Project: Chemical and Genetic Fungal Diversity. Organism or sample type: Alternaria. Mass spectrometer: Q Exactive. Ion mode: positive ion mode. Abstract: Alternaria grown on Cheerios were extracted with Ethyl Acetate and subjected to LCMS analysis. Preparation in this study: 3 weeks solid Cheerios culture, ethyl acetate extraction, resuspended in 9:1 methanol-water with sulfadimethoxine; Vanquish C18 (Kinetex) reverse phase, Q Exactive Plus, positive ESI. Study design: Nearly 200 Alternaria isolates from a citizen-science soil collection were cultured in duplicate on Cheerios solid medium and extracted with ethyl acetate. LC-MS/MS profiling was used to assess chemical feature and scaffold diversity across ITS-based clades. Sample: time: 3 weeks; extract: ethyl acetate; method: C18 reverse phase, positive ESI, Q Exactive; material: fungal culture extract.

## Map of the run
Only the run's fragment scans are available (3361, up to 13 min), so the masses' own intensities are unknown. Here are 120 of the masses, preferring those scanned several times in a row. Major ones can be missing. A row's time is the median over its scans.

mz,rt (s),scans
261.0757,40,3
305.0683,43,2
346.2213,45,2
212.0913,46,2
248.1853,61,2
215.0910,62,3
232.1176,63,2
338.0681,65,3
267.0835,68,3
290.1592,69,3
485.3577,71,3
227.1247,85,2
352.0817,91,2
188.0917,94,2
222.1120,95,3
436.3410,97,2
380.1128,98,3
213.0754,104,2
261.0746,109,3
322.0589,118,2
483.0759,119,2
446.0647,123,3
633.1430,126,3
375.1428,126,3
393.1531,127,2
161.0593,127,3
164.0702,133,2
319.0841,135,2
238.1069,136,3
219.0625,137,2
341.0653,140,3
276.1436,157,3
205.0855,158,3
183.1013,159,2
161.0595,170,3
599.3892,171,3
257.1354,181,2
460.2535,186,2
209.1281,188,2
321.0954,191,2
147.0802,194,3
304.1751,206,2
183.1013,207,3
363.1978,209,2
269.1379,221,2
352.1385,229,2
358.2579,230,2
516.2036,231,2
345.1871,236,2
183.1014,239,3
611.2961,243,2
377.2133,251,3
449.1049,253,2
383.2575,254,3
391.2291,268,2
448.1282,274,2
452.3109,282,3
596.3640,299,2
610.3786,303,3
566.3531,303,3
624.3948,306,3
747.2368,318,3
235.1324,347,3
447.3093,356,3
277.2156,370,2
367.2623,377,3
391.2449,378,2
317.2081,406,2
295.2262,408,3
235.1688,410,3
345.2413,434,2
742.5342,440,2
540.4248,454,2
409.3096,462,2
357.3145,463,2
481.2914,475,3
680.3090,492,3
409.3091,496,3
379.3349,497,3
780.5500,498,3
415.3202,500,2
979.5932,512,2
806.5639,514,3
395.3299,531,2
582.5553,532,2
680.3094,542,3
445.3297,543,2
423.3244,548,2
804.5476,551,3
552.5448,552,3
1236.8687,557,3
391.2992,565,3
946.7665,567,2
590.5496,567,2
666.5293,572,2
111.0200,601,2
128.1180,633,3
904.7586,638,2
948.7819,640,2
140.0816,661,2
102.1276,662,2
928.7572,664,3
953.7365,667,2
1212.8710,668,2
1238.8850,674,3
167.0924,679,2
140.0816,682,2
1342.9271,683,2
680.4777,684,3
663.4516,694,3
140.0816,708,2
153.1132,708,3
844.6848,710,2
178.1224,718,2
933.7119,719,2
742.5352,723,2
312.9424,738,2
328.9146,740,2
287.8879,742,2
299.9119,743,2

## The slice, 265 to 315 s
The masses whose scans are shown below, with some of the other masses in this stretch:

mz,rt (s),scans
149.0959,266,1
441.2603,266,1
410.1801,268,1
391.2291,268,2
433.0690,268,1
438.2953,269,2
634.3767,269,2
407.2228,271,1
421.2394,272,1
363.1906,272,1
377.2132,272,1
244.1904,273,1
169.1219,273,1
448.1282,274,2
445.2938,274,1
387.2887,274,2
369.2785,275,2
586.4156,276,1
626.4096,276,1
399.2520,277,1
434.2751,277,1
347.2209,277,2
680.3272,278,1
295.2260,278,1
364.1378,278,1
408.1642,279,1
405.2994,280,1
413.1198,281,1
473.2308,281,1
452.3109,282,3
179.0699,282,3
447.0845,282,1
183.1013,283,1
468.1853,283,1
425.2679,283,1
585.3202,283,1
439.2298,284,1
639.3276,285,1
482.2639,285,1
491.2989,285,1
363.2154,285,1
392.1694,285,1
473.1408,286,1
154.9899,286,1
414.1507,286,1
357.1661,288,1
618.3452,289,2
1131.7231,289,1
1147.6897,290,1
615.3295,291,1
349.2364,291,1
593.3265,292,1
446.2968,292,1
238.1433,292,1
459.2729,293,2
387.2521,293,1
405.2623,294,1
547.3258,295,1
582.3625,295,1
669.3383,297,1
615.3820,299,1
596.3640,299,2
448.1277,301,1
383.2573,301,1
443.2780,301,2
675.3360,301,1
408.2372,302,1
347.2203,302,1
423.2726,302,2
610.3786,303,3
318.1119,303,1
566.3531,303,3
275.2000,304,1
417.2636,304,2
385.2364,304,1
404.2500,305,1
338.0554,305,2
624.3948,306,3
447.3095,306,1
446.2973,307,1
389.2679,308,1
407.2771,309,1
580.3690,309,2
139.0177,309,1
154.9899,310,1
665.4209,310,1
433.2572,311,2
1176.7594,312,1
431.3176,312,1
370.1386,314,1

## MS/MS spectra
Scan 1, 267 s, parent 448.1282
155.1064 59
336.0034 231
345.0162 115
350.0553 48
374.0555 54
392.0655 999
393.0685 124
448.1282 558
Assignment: Likely metal adduct ion. (p = 0.50)

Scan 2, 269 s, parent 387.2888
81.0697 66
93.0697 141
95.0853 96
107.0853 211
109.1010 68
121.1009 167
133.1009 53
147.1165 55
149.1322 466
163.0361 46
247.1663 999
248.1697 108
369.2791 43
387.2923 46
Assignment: Composition C25H39O3+; not identified further. This scan alone may not settle the call.

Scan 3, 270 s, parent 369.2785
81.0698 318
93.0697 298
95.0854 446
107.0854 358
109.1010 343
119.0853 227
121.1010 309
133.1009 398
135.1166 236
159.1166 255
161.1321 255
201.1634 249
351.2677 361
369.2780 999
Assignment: Composition C25H37O2+; not identified further. (p = 1.00).
Fragment ions:
  369.2780 precursor
  351.2677 C25H35O+ (loss of H2O)
  201.1634 C15H21+ (loss of C10H16O2)
  161.1321 C12H17+
  159.1166 C12H15+
  135.1166 C10H15+
  133.1009 C10H13+
  121.1010 C9H13+
  119.0853 C9H11+
  109.1010 C8H13+
  107.0854 C8H11+
  95.0854 C7H11+
  93.0697 C7H9+
  81.0698 C6H9+

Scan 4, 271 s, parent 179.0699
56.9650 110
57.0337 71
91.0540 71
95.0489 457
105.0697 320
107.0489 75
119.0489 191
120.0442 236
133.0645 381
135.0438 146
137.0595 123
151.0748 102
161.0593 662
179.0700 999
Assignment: Composition C10H11O3+; not identified further. (p = 1.00).
Fragment ions:
  179.0700 precursor
  161.0593 C10H9O2+ (loss of H2O)
  151.0748 C9H11O2+ (loss of CO)
  137.0595 C8H9O2+ (loss of C2H2O)
  135.0438 C8H7O2+ (loss of C2H4O)
  133.0645 C9H9O+ (loss of CH2O2)
  119.0489 C8H7O+ (loss of C2H4O2)
  107.0489 C7H7O+ (loss of C3H4O2)
  105.0697 C8H9+ (loss of C2H2O3)
  95.0489 C6H7O+ (loss of C4H4O2)
  91.0540 C7H7+ (loss of C3H4O3)
  57.0337 C3H5O+ (loss of C7H6O2)

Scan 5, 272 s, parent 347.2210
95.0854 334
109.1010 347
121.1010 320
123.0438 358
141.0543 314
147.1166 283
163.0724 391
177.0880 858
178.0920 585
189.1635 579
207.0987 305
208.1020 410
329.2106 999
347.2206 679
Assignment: Composition C21H31O4+; not identified further. (p = 0.99).
Fragment ions:
  347.2206 precursor
  329.2106 C21H29O3+ (loss of H2O)
  189.1635 C14H21+ (loss of C7H10O4)
  147.1166 C11H15+
  141.0543 C7H9O3+
  123.0438 C7H7O2+
  121.1010 C9H13+
  109.1010 C8H13+
  95.0854 C7H11+
Structure candidates for C21H32O5 [M+H-H2O]+, most likely first:
  Tetrahydrocortisone, CC12CCC(O)CC1CCC1C2C(=O)CC2(C)C1CCC2(O)C(=O)CO: 0.26
  something else: 0.74

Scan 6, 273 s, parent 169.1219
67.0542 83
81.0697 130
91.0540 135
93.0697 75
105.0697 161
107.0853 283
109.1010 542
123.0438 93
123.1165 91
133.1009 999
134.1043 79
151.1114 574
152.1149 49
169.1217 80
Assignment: Composition C10H17O2+; not identified further. (p = 1.00). Likely class: Lactones.
Fragment ions:
  169.1217 precursor
  151.1114 C10H15O+ (loss of H2O)
  133.1009 C10H13+ (loss of 2 H2O)
  123.1165 C9H15+ (loss of CH2O2)
  109.1010 C8H13+ (loss of C2H4O2)
  107.0853 C8H11+ (loss of C2H6O2)
  105.0697 C8H9+
  93.0697 C7H9+ (loss of C3H8O2)
  91.0540 C7H7+
  81.0697 C6H9+ (loss of C4H8O2)
  67.0542 C5H7+ (loss of C5H10O2)

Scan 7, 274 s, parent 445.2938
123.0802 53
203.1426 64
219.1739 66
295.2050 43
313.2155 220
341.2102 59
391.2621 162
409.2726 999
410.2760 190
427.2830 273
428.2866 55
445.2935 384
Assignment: Composition C27H41O5+; not identified further. (p = 1.00).
Fragment ions:
  445.2935 precursor
  427.2830 C27H39O4+ (loss of H2O)
  409.2726 C27H37O3+ (loss of 2 H2O)
  391.2621 C27H35O2+ (loss of 3 H2O)
  341.2102 C22H29O3+ (loss of C5H12O2)
  313.2155 C21H29O2+ (loss of C6H12O3)
  295.2050 C21H27O+ (loss of C6H14O4)
  219.1739 C15H23O+
  203.1426 C14H19O+
  123.0802 C8H11O+

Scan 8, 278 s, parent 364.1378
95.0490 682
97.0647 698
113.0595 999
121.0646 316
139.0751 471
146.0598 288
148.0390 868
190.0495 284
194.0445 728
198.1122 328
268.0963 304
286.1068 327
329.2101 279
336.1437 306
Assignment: Tentative composition C18H22NO7+. (p = 0.74).
Fragment ions:
  336.1437 C17H22NO6+ (loss of CO)
  286.1068 C16H16NO4+ (loss of C2H6O3)
  268.0963 C16H14NO3+
  198.1122 C10H16NO3+ (loss of C8H6O4)
  194.0445 C9H8NO4+ (loss of C9H14O3)
  190.0495 C10H8NO3+ (loss of C8H14O4)
  148.0390 C8H6NO2+
  146.0598 C9H8NO+
  139.0751 C8H11O2+
  121.0646 C8H9O+
  113.0595 C6H9O2+
  97.0647 C6H9O+
  95.0490 C6H7O+
Structure candidates for C18H21NO7 [M+H]+, most likely first:
  COCC1OC(CON2C(=O)c3ccccc3C2=O)C2OC(C)(C)OC12: 0.21
  COC(=O)C1CC(OC(C)=O)CC(Oc2cn(C)c3ccc(O)cc23)O1: 0.05
  CCc1ccc(OC2CC(OC(C)=O)CC(C(=O)OC)O2)c(OC#N)c1: 0.04
  something else: 0.70

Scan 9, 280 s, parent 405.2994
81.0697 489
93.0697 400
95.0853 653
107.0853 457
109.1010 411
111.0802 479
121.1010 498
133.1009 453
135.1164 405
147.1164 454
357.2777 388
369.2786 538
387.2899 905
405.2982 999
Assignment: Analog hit: 9-acetyl-17-hydroxy-10,14-dimethyl-20-oxahexacyclo[11.9.0.0<2,10>.0<4,9>.0<14, 19>.0<19,21>]docosane | CC(=O)C12CCCCC1CC1C3CC4OC45CC(O)CCC5(C)C3CCC12C | [M+H]+ | delta +18.0106 | +H2O. Ion formula C25H41O4+. Treat the relationship as a lead only.
Fragment ions:
  405.2982 precursor
  387.2899 C25H39O3+ (loss of H2O)
  369.2786 C25H37O2+ (loss of 2 H2O)
  147.1164 C11H15+
  135.1164 C10H15+
  133.1009 C10H13+
  121.1010 C9H13+
  111.0802 C7H11O+
  109.1010 C8H13+
  107.0853 C8H11+
  95.0853 C7H11+
  93.0697 C7H9+
  81.0697 C6H9+

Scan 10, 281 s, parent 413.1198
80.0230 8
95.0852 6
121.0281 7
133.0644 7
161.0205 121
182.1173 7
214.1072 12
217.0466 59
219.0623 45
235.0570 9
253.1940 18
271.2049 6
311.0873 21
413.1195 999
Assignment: C20H22NaO8+; most likely C20H22O8 as [M+Na]+. No structure assigned. (p = 0.92).
Fragment ions:
  413.1195 precursor
  311.0873 C16H16NaO5+ (loss of C4H6O3)
  235.0570 C10H12NaO5+ (loss of C10H10O3)
  219.0623 C10H12NaO4+ (loss of C10H10O4)
  217.0466 C10H10NaO4+ (loss of C10H12O4)
  161.0205 C7H6NaO3+
  133.0644 C9H9O+
  121.0281 C7H5O2+
  95.0852 C7H11+

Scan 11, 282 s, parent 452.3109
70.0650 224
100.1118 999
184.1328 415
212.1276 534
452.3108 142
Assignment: C24H42N3O5+; most likely C24H41N3O5 as [M+H]+. No structure assigned. (p = 0.81). Likely class: Peptidomimetics.
Fragment ions:
  452.3108 precursor
  212.1276 C11H18NO3+
  184.1328 C10H18NO2+
  100.1118 C6H14N+
  70.0650 C4H8N+

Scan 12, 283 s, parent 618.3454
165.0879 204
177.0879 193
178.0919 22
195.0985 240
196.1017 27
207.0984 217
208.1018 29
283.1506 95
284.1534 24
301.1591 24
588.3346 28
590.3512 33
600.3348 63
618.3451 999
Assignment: Tentative composition C29H49N5NaO8+. This scan alone may not settle the call. (p = 0.70).
Fragment ions:
  618.3451 precursor
  600.3348 C29H47N5NaO7+ (loss of H2O)
  590.3512 C28H49N5NaO7+ (loss of CO)
  588.3346 C28H47N5NaO7+ (loss of CH2O)
  283.1506 C13H24NaO5+
  207.0984 C10H16NaO3+
  195.0985 C9H16NaO3+
  177.0879 C9H14NaO2+
  165.0879 C8H14NaO2+

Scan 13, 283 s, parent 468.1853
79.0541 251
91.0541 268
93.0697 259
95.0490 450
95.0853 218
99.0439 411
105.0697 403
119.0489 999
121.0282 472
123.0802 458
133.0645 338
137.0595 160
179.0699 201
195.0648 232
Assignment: C22H30NO10+; most likely C22H26O10 as [M+NH4]+. No structure assigned. (p = 0.96).
Fragment ions:
  195.0648 C10H11O4+
  179.0699 C10H11O3+
  137.0595 C8H9O2+
  133.0645 C9H9O+
  123.0802 C8H11O+
  121.0282 C7H5O2+
  119.0489 C8H7O+
  105.0697 C8H9+
  99.0439 C5H7O2+
  95.0853 C7H11+
  95.0490 C6H7O+
  93.0697 C7H9+
  91.0541 C7H7+
  79.0541 C6H7+

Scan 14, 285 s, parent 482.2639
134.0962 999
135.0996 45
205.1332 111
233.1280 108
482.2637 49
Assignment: Composition C27H36N3O5+; not identified further. (p = 0.92). Likely class: Carboxylic acids and derivatives.
Fragment ions:
  482.2637 precursor
  233.1280 C13H17N2O2+
  205.1332 C12H17N2O+
  134.0962 C9H12N+

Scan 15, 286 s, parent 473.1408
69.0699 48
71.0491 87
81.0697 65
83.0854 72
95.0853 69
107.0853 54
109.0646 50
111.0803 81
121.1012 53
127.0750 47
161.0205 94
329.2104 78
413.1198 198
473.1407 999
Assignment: Comes out with scan 13, and the two masses fit one molecule, C22H26O10, as [M+NH4]+ there and [M+Na]+ here. So this ion is probably C22H26NaO10+.
Fragment ions:
  473.1407 precursor
  413.1198 C20H22NaO8+ (loss of C2H4O2)
  161.0205 C7H6NaO3+
  127.0750 C7H11O2+
  121.1012 C9H13+
  111.0803 C7H11O+
  109.0646 C7H9O+
  107.0853 C8H11+
  95.0853 C7H11+
  83.0854 C6H11+
  81.0697 C6H9+
  71.0491 C4H7O+
  69.0699 C5H9+

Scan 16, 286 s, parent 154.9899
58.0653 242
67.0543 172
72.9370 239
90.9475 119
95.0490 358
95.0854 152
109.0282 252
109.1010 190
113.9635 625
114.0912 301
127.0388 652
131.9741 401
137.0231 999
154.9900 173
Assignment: Likely iron adduct ion: FeC4H7N2O+. (p = 0.93)

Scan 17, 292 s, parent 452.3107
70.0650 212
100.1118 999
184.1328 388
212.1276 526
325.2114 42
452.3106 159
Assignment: C24H42N3O5+; most likely C24H41N3O5 as [M+H]+. No structure assigned. (p = 0.81). Likely class: Peptidomimetics.
Fragment ions:
  452.3106 precursor
  325.2114 C17H29N2O4+ (loss of C7H13NO)
  212.1276 C11H18NO3+
  184.1328 C10H18NO2+
  100.1118 C6H14N+
  70.0650 C4H8N+

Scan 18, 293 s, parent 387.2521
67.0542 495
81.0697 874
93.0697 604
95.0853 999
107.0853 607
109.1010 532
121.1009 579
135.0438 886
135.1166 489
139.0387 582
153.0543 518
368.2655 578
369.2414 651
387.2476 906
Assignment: Level 3: C24H34O4 | [M+H]+ | Bufalin or isomer | CC12CCC(O)CC1CCC1C2CCC2(C)C(c3ccc(=O)oc3)CCC12O. Class: Lipids and lipid-like molecules > Steroids and steroid derivatives.
Fragment ions:
  135.1166 C10H15+
  135.0438 C8H7O2+
  121.1009 C9H13+
  109.1010 C8H13+
  107.0853 C8H11+
  95.0853 C7H11+
  93.0697 C7H9+
  81.0697 C6H9+
  67.0542 C5H7+

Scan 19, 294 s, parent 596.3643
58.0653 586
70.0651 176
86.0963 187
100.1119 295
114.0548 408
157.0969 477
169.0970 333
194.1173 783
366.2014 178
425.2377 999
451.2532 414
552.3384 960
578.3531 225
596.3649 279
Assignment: Likely Destruxin F, CCC(C)C1NC(=O)C2CCCN2C(=O)C(CC(C)O)OC(=O)CCNC(=O)C(C)N(C)C(=O)C(C(C)C)N(C)C1=O or a close isomer (C29H49N5O8, [M+H]+). (p = 0.81). Likely class: Peptidomimetics.
Fragment ions:
  596.3649 precursor
  578.3531 C29H48N5O7+ (loss of H2O)
  552.3384 C27H46N5O7+ (loss of C2H4O)
  451.2532 C22H35N4O6+ (loss of C7H15NO2)
  425.2377 C20H33N4O6+ (loss of C9H17NO2)
  366.2014 C18H28N3O5+
  194.1173 C11H16NO2+
  169.0970 C8H13N2O2+
  157.0969 C7H13N2O2+
  114.0548 C5H8NO2+
  100.1119 C6H14N+
  86.0963 C5H12N+
  70.0651 C4H8N+
  58.0653 C3H8N+

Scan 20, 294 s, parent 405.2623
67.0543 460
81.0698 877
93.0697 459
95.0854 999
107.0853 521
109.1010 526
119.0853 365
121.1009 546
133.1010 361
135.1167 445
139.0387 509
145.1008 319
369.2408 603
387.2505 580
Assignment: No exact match. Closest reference: Bufalin, CC12CCC(O)CC1CCC1C2CCC2(C)C(c3ccc(=O)oc3)CCC12O ([M+H]+ 387.2530), shifted by +18.0106 (+H2O). Ion formula C24H37O5+. The formula is firmer than the structure.
Fragment ions:
  369.2408 C24H33O3+ (loss of 2 H2O)
  145.1008 C11H13+
  135.1167 C10H15+
  133.1010 C10H13+
  121.1009 C9H13+
  119.0853 C9H11+
  109.1010 C8H13+
  107.0853 C8H11+
  95.0854 C7H11+
  93.0697 C7H9+
  81.0698 C6H9+
  67.0543 C5H7+

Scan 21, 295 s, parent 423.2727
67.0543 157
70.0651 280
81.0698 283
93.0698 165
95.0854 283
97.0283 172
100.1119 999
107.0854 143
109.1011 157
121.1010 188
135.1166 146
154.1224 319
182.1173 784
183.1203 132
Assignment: Low-mass fragments fit 154.1224 C9H16NO+, 135.1166 C10H15+, 121.1010 C9H13+, 109.1011 C8H13+, 107.0854 C8H11+, 100.1119 C6H14N+, 97.0283 C5H5O2+, 95.0854 C7H11+, 93.0698 C7H9+, 81.0698 C6H9+, 70.0651 C4H8N+, 67.0543 C5H7+. Possible markers: 70.0651 (proline immonium). Formula: undetermined. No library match.

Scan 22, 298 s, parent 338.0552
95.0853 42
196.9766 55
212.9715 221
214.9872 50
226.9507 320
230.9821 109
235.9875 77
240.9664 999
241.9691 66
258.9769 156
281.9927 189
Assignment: Likely inorganic or metal-containing ion. (p = 0.80)

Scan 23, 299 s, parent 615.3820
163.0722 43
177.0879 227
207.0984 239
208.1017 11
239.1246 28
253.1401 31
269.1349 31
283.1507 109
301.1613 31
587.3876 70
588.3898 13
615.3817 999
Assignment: C30H52N6NaO6+; most likely C30H52N6O6 as [M+Na]+. No structure assigned. Another ion of the same compound would help confirm this. (p = 0.92).
Fragment ions:
  615.3817 precursor
  587.3876 C29H52N6NaO5+ (loss of CO)

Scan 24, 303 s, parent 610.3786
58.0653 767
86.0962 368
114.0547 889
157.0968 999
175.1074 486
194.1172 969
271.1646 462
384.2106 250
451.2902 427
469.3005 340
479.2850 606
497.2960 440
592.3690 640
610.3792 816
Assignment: Tentatively Hydroxydestruxin B, CCC(C)C1NC(=O)C2CCCN2C(=O)C(CC(C)(C)O)OC(=O)CCNC(=O)C(C)N(C)C(=O)C(C(C)C)N(C)C1=O or a related isomer (C30H51N5O8, [M+H]+). (p = 0.51). Likely class: Peptidomimetics.
Fragment ions:
  610.3792 precursor
  592.3690 C30H50N5O7+ (loss of H2O)
  497.2960 C24H41N4O7+ (loss of C6H11NO)
  479.2850 C24H39N4O6+ (loss of C6H13NO2)
  469.3005 C23H41N4O6+ (loss of C7H11NO2)
  451.2902 C23H39N4O5+ (loss of C7H13NO3)
  271.1646 C13H23N2O4+
  194.1172 C11H16NO2+
  175.1074 C7H15N2O3+
  157.0968 C7H13N2O2+
  114.0547 C5H8NO2+
  86.0962 C5H12N+
  58.0653 C3H8N+

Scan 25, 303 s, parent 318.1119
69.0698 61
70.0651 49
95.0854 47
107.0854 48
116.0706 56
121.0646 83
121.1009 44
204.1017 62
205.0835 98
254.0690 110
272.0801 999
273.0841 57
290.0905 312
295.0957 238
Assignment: Low-mass fragments fit 121.0646 C8H9O+, 116.0706 C5H10NO2+, 69.0698 C5H9+. Formula: undetermined. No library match.

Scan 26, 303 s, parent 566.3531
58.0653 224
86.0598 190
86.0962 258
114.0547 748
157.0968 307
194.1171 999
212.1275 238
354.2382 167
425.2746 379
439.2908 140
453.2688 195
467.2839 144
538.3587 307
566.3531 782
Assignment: Tentatively CCC1OC(=O)CCNC(=O)C(C)N(C)C(=O)C(C(C)C)N(C)C(=O)C(C(C)CC)NC(=O)C2CCCN2C1=O or a related isomer (C28H47N5O7, [M+H]+). (p = 0.52). Likely class: Peptidomimetics.
Fragment ions:
  566.3531 precursor
  538.3587 C27H48N5O6+ (loss of CO)
  467.2839 C23H39N4O6+ (loss of C5H9NO)
  453.2688 C22H37N4O6+ (loss of C6H11NO)
  439.2908 C22H39N4O5+ (loss of C6H9NO2)
  425.2746 C21H37N4O5+ (loss of C7H11NO2)
  354.2382 C18H32N3O4+
  212.1275 C11H18NO3+
  194.1171 C11H16NO2+
  157.0968 C7H13N2O2+
  114.0547 C5H8NO2+
  86.0962 C5H12N+
  86.0598 C4H8NO+
  58.0653 C3H8N+

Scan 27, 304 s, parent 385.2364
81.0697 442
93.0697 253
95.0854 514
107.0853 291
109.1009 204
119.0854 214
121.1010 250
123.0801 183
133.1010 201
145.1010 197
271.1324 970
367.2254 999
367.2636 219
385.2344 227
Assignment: Composition C24H33O4+; not identified further. (p = 1.00).
Fragment ions:
  385.2344 precursor
  367.2254 C24H31O3+ (loss of H2O)
  271.1324 C17H19O3+ (loss of C7H14O)
  145.1010 C11H13+
  133.1010 C10H13+
  123.0801 C8H11O+
  121.1010 C9H13+
  119.0854 C9H11+
  109.1009 C8H13+
  107.0853 C8H11+
  95.0854 C7H11+
  93.0697 C7H9+
  81.0697 C6H9+

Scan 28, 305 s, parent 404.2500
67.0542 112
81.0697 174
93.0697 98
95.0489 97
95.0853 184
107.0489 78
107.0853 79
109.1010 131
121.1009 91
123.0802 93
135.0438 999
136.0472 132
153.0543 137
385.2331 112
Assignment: Tentative composition C24H35O5+. The selected precursor is its M+1 isotope peak. (p = 0.80)

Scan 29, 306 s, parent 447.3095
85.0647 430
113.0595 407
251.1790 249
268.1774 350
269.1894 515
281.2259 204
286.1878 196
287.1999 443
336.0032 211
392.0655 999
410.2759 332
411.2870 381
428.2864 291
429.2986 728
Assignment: Composition C27H43O5+; not identified further. (p = 1.00). Likely class: Steroids and steroid derivatives.
Fragment ions:
  429.2986 C27H41O4+ (loss of H2O)
  411.2870 C27H39O3+ (loss of 2 H2O)
  287.1999 C19H27O2+ (loss of C8H16O3)
  281.2259 C21H29+ (loss of C6H14O5)
  269.1894 C19H25O+ (loss of C8H18O4)
  113.0595 C6H9O2+
  85.0647 C5H9O+

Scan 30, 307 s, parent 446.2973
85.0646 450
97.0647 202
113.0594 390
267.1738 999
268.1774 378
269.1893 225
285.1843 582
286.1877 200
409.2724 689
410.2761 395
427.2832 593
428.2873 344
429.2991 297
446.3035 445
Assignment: C27H41O5+; most likely C27H40O5 as [M+H]+. No structure assigned. The selected precursor is its M+1 isotope peak. (p = 0.80)

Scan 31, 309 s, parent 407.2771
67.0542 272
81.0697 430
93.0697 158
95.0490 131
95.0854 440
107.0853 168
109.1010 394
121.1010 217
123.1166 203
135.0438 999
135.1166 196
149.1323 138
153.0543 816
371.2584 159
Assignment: C24H39O5+; most likely C24H38O5 as [M+H]+. No structure assigned. This scan alone may not settle the call. (p = 0.71).
Fragment ions:
  371.2584 C24H35O3+ (loss of 2 H2O)
  153.0543 C8H9O3+
  149.1323 C11H17+
  135.1166 C10H15+
  135.0438 C8H7O2+
  123.1166 C9H15+
  121.1010 C9H13+
  109.1010 C8H13+
  107.0853 C8H11+
  95.0854 C7H11+
  95.0490 C6H7O+
  93.0697 C7H9+
  81.0697 C6H9+
  67.0542 C5H7+

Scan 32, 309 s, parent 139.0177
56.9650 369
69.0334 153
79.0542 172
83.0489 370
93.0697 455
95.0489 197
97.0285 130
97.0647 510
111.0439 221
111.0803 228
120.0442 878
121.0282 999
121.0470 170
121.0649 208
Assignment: Likely calcium adduct ion: CaC4H7N2O+. This scan alone may not settle the call. (p = 0.77)

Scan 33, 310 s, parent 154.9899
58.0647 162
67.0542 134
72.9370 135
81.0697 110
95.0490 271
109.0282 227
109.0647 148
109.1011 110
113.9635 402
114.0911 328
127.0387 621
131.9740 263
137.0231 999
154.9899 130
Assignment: Likely iron adduct ion: FeC4H7N2O+. This scan alone may not settle the call. (p = 0.91)

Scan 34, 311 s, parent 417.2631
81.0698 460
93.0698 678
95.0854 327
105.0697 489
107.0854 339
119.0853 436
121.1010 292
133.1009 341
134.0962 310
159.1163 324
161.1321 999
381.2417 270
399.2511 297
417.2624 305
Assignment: C25H37O5+; most likely C25H36O5 as [M+H]+. No structure assigned. (p = 0.76).
Fragment ions:
  417.2624 precursor
  399.2511 C25H35O4+ (loss of H2O)
  381.2417 C25H33O3+ (loss of 2 H2O)
  161.1321 C12H17+
  159.1163 C12H15+
  133.1009 C10H13+
  121.1010 C9H13+
  119.0853 C9H11+
  107.0854 C8H11+
  105.0697 C8H9+
  95.0854 C7H11+
  93.0698 C7H9+
  81.0698 C6H9+

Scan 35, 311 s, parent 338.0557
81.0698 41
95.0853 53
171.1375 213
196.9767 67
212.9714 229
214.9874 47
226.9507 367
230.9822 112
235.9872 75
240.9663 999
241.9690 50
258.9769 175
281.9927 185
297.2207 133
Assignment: Likely inorganic or metal-containing ion. (p = 0.80)

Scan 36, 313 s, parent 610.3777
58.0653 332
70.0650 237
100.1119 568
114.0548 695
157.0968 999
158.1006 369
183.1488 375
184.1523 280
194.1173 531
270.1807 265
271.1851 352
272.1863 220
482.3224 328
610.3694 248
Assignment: Likely Destruxin C, CCC(C)C1NC(=O)C2CCCN2C(=O)C(CC(C)CO)OC(=O)CCNC(=O)C(C)N(C)C(=O)C(C(C)C)N(C)C1=O or a close isomer (C30H51N5O8, [M+H]+). (p = 0.78). Likely class: Peptidomimetics.
Fragment ions:
  482.3224 C25H44N3O6+ (loss of C5H8N2O2)
  272.1863 C15H22N5+
  270.1807 C13H24N3O3+
  194.1173 C11H16NO2+
  183.1488 C10H19N2O+
  157.0968 C7H13N2O2+
  114.0548 C5H8NO2+
  100.1119 C6H14N+
  70.0650 C4H8N+
  58.0653 C3H8N+

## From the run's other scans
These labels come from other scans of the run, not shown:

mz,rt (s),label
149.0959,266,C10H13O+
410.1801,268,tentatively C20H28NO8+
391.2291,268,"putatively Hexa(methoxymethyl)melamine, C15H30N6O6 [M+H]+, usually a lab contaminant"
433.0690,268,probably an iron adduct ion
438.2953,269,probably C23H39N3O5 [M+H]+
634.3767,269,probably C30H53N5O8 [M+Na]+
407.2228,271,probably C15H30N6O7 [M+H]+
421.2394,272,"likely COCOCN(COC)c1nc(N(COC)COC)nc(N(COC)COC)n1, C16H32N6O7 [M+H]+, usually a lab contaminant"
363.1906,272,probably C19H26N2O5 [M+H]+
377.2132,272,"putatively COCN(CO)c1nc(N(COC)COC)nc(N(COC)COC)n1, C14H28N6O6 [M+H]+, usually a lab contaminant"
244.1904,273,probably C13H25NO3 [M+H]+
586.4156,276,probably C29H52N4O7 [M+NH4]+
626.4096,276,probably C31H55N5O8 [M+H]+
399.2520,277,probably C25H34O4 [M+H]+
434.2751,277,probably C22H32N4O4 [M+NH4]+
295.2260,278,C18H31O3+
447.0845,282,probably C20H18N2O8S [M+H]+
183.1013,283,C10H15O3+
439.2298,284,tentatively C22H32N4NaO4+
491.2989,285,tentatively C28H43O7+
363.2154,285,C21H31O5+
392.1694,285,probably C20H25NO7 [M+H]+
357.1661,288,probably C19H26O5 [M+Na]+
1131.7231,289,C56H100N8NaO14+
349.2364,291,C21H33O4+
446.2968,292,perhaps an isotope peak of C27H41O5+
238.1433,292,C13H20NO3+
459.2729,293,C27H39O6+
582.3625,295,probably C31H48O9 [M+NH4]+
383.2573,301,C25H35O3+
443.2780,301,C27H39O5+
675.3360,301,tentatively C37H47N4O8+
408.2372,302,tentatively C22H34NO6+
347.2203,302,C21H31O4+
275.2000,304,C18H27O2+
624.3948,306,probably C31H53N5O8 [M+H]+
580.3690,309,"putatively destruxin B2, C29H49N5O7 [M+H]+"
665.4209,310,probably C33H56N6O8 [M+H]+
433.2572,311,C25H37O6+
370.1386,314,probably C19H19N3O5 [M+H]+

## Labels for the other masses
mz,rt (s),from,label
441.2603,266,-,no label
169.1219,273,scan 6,C10H17O2+
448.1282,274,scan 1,probably a metal adduct ion
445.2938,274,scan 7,C27H41O5+
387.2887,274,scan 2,probably C25H39O3+
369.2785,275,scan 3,C25H37O2+
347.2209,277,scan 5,C21H31O4+
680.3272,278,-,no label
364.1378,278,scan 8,tentatively C18H22NO7+
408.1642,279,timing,probably [M+NH4]+ of the molecule that gives 413.1198 (C20H22O8)
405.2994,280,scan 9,C25H41O4+
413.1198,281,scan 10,probably C20H22O8 [M+Na]+
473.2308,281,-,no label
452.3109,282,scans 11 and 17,probably C24H41N3O5 [M+H]+
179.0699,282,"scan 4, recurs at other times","C10H11O3+ (perhaps background, or a peak's tail)"
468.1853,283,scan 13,probably C22H26O10 [M+NH4]+
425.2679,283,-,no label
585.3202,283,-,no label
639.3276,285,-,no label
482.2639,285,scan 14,C27H36N3O5+
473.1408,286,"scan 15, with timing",probably [M+Na]+ of the molecule that gives 468.1853 (C22H26O10)
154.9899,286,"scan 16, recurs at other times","probably an iron adduct ion (perhaps background, or a peak's tail)"
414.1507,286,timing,probably [M+Na]+ of the molecule that gives 392.1694 (C20H25NO7)
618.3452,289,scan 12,tentatively C29H49N5NaO8+
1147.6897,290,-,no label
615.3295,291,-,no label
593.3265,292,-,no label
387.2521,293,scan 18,"tentatively Bufalin or an isomer, C24H34O4 [M+H]+"
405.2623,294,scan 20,C24H37O5+
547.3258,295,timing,probably [M+H-H2O]+ of the molecule that gives 582.3625 (C31H48O9)
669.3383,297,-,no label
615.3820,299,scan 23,probably C30H52N6O6 [M+Na]+
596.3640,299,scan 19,"likely Destruxin F or an isomer, C29H49N5O8 [M+H]+"
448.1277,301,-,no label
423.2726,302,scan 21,no label
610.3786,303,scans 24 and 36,"likely Destruxin C or an isomer, C30H51N5O8 [M+H]+"
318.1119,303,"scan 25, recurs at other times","no label (perhaps background, or a peak's tail)"
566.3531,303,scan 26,"tentatively CCC1OC(=O)CCNC(=O)C(C)N(C)C(=O)C(C(C)C)N(C)C(=O)C(C(C)CC)NC(=O)C2CCCN2C1=O or an isomer, C28H47N5O7 [M+H]+"
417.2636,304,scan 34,probably C25H36O5 [M+H]+
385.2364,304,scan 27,C24H33O4+
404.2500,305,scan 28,perhaps an isotope peak of C24H35O5+
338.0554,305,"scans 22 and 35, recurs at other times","probably an inorganic or metal-containing ion (perhaps background, or a peak's tail)"
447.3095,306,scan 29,C27H43O5+
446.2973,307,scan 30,perhaps an isotope peak of C27H41O5+
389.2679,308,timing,probably [M+H-H2O]+ of the molecule that gives 407.2771 (C24H38O5)
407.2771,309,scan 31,probably C24H38O5 [M+H]+
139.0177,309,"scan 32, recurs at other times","probably a calcium adduct ion (perhaps background, or a peak's tail)"
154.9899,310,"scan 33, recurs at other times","probably an iron adduct ion (perhaps background, or a peak's tail)"
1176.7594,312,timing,probably [2M+NH4]+ of the molecule that gives 580.3690 (putatively destruxin B2)
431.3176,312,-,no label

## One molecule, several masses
- At 281 s, 2 masses probably come from one molecule, C20H22O8: 413.1198 [M+Na]+ and 408.1642 [M+NH4]+.
- At 283 s, 2 masses probably come from one molecule, C22H26O10: 468.1853 [M+NH4]+ and 473.1408 [M+Na]+.
- At 285 s, 2 masses probably come from one molecule, C20H25NO7: 392.1694 [M+H]+ and 414.1507 [M+Na]+.
- At 295 s, 2 masses probably come from one molecule, C31H48O9: 582.3625 [M+NH4]+ and 547.3258 [M+H-H2O]+.
- At 309 s, 2 masses probably come from one molecule, C24H38O5: 407.2771 [M+H]+ and 389.2679 [M+H-H2O]+.
- At 309 s, 2 masses probably come from one molecule, putatively destruxin B2 (C29H49N5O7): 580.3690 [M+H]+ and 1176.7594 [2M+NH4]+.